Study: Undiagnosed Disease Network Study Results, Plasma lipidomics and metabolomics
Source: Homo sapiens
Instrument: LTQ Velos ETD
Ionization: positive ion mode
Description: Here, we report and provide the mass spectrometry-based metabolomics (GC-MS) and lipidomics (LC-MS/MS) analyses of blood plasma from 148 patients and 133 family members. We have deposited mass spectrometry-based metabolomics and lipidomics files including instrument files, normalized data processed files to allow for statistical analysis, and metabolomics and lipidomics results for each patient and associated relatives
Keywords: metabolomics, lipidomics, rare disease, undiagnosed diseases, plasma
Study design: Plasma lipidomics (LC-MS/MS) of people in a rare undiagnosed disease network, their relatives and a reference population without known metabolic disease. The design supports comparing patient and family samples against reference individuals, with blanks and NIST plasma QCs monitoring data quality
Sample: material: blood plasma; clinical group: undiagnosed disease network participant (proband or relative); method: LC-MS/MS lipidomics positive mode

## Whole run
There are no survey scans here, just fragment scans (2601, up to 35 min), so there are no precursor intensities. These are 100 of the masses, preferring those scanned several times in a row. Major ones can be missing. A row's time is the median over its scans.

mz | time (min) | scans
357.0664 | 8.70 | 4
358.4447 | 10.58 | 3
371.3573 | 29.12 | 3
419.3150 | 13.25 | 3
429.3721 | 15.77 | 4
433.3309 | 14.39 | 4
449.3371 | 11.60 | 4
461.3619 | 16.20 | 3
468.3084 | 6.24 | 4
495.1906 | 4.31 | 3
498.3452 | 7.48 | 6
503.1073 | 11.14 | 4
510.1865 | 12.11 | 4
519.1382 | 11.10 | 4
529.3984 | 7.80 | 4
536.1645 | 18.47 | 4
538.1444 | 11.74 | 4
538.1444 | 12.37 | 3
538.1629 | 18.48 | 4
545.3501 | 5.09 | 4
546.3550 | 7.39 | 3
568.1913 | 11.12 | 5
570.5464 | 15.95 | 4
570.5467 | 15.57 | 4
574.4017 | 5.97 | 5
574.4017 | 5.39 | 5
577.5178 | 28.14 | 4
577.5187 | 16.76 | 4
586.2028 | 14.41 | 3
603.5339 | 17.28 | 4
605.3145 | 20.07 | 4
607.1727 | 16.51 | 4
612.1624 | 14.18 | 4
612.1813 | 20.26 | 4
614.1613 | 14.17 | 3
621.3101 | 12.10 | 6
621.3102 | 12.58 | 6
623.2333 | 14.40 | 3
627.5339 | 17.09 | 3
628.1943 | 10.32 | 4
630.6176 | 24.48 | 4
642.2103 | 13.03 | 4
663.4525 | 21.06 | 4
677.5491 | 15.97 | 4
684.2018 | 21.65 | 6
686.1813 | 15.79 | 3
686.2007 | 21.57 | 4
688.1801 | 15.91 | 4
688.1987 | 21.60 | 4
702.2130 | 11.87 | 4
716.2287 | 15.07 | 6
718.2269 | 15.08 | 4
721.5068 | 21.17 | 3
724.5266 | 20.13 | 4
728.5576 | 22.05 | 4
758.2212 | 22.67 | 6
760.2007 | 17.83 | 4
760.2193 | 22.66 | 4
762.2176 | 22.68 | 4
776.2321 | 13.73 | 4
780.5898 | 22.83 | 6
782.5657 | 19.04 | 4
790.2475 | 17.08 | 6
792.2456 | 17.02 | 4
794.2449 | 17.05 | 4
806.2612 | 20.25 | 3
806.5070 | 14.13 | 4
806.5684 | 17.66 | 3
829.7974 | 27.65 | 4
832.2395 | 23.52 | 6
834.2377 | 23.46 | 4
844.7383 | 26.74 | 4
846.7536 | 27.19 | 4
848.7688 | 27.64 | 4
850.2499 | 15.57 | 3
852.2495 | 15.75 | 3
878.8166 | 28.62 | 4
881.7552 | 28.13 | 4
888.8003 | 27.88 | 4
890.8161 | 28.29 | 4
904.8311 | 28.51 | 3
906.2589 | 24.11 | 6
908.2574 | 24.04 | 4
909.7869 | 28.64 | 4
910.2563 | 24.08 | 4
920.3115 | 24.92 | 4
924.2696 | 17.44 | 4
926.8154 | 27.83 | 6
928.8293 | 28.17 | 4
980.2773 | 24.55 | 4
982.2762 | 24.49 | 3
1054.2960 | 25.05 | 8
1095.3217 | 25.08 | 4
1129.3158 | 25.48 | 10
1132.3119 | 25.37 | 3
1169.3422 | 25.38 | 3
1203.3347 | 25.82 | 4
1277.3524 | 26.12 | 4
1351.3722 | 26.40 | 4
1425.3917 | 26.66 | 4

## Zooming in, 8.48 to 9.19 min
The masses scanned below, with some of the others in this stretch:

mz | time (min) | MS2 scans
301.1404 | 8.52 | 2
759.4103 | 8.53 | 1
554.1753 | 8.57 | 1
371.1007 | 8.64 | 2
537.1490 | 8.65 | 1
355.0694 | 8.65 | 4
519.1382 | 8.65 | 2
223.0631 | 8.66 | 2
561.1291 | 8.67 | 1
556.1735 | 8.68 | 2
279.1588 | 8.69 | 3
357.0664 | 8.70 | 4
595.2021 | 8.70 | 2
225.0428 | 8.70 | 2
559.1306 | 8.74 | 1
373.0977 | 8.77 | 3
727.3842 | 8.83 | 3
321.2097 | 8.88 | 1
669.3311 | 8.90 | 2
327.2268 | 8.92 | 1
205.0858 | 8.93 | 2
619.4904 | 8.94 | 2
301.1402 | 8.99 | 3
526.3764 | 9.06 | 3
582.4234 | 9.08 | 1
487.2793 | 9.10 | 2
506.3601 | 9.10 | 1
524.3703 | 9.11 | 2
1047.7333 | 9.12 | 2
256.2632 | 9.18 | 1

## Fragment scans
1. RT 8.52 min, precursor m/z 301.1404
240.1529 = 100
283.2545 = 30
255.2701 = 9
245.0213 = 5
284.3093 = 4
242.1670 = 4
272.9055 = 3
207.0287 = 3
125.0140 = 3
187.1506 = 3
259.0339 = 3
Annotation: Ion formula probably C16H22NaO4+. A better scan would help confirm this. Some main peaks are unassigned, so the spectrum may be mixed.

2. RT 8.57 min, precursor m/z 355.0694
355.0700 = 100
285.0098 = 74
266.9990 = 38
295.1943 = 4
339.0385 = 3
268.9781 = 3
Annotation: Reads as siloxane background ion.

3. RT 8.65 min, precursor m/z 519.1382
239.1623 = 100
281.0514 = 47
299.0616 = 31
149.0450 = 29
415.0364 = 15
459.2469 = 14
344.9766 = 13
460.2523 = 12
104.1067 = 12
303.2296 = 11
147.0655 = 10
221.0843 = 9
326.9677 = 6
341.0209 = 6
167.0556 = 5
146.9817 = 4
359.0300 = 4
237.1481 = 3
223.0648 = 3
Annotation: By mass alone: 147.0655 C6H11O4+, 104.1067 C5H14NO+. No formula scored well. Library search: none.

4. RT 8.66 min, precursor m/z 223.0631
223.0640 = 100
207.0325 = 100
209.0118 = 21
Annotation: Reads as siloxane background ion.

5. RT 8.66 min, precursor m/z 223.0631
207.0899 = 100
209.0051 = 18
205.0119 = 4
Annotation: Reads as siloxane background ion. A better scan would help confirm this.

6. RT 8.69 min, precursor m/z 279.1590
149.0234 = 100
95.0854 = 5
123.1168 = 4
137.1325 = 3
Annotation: Tentatively Dibutyl phthalate, CCCCOC(=O)c1ccccc1C(=O)OCCCC or a related isomer (C16H22O4, [M+H]+). Class: Benzene and substituted derivatives.
Assigned peaks: 95.0854 C7H11+; 123.1168 C9H15+; 149.0234 C8H5O3+

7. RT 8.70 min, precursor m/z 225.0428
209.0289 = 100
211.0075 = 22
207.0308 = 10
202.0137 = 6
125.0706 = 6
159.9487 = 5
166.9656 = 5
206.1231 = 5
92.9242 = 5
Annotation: Reads as inorganic or metal-containing ion. A better scan would help confirm this.

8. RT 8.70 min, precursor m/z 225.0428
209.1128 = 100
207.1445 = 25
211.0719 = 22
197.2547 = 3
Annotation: Reads as inorganic or metal-containing ion. A better scan would help confirm this.

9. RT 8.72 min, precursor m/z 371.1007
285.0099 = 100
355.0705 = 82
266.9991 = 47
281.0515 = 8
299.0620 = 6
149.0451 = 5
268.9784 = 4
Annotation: Reads as siloxane background ion. A better scan would help confirm this.

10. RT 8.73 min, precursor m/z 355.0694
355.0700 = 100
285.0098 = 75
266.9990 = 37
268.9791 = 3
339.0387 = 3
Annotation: Reads as siloxane background ion.

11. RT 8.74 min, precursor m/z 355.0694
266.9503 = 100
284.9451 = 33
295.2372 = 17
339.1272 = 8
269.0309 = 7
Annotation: Reads as siloxane background ion. A better scan would help confirm this.

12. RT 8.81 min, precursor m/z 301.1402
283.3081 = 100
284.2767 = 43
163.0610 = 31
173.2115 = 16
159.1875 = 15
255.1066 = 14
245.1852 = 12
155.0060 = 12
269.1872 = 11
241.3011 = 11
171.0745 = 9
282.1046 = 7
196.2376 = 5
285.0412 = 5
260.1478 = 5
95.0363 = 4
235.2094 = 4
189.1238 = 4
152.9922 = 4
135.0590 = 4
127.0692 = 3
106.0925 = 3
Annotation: Ion formula probably C16H22NaO4+. A better scan would help confirm this.

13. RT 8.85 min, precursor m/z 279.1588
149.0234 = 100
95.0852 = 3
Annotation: Ion C16H23O4+, likely [M+H]+ of C16H22O4; structure open. Class: Benzene and substituted derivatives.
Assigned peaks: 149.0234 C8H5O3+

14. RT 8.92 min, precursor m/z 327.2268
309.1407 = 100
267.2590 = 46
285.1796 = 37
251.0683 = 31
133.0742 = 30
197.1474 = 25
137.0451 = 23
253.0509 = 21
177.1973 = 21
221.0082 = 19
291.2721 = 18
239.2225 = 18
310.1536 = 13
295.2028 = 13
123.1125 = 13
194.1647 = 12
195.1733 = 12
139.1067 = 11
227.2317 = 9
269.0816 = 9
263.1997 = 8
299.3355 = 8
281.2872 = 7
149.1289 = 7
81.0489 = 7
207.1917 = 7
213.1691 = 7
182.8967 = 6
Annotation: Neutral losses: C3H6 to 285.1796. By mass alone: 149.1289 C6H17N2O2+. No formula scored well. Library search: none.

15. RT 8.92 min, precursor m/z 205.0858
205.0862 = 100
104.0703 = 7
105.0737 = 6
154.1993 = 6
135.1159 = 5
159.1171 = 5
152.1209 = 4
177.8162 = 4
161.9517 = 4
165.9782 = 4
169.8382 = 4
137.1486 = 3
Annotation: Ion formula probably C12H13O3+. A better scan would help confirm this.

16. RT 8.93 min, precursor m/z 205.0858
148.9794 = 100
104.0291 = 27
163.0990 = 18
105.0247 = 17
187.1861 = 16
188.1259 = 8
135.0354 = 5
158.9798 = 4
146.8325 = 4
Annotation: Ion formula probably C12H13O3+. A better scan would help confirm this. Some main peaks are unassigned, so the spectrum may be mixed.

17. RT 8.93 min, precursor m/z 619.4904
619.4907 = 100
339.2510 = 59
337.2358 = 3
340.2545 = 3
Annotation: Ion formula probably C36H68NaO6+.
Assigned peaks: 337.2358 C18H34NaO4+; 339.2510 C18H36NaO4+; 619.4907 C36H68NaO6+ precursor

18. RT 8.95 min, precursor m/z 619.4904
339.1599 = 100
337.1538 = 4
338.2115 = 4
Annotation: Ion formula probably C36H68NaO6+. A better scan would help confirm this.

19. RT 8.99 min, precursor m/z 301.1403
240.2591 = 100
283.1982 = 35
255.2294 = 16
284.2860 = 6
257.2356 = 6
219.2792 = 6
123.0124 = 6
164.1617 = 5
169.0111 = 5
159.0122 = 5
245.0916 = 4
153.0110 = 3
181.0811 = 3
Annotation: Ion formula probably C16H22NaO4+. A better scan would help confirm this. Some main peaks are unassigned, so the spectrum may be mixed.

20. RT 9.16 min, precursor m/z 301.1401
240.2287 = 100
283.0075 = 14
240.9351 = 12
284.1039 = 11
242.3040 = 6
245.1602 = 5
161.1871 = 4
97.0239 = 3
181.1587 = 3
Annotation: The ion is C16H22NaO4+. This ion alone may not settle the call. Some main peaks are unassigned, so the spectrum may be mixed.

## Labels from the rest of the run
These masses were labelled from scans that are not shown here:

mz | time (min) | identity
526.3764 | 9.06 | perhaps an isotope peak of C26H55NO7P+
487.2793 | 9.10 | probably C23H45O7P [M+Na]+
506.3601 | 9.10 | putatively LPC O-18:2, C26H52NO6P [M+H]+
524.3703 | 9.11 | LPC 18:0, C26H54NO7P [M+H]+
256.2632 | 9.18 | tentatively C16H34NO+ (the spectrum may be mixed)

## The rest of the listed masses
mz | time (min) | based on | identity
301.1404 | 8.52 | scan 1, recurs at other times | tentatively C16H22NaO4+ (the spectrum may be mixed) (perhaps background, or a peak's tail)
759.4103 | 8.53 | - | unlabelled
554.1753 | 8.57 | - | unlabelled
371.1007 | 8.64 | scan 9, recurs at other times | probably a siloxane background ion (perhaps background, or a peak's tail)
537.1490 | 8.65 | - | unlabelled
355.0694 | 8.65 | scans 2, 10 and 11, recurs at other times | probably a siloxane background ion (perhaps background, or a peak's tail)
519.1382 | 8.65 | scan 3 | unlabelled
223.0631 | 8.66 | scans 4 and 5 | probably a siloxane background ion
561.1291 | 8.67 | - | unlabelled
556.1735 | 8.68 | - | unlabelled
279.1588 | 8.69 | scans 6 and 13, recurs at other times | tentatively Dibutyl phthalate or an isomer, C16H22O4 [M+H]+, usually a lab contaminant (perhaps background, or a peak's tail)
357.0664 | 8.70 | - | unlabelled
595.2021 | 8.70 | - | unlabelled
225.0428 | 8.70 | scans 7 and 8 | probably an inorganic or metal-containing ion
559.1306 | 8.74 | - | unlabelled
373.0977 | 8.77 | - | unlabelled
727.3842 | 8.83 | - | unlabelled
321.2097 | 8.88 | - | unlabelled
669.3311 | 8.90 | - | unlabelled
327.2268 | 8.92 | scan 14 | unlabelled
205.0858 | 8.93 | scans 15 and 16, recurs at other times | tentatively C12H13O3+ (perhaps background, or a peak's tail)
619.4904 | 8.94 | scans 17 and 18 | tentatively C36H68NaO6+
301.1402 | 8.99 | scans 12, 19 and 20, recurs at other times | tentatively C16H22NaO4+ (perhaps background, or a peak's tail)
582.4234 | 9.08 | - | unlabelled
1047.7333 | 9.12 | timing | probably [2M+H]+ of the molecule that gives 524.3703 (LPC 18:0)

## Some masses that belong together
- At 9.11 min, 2 masses probably come from one molecule, LPC 18:0 (C26H54NO7P): 524.3703 [M+H]+ and 1047.7333 [2M+H]+.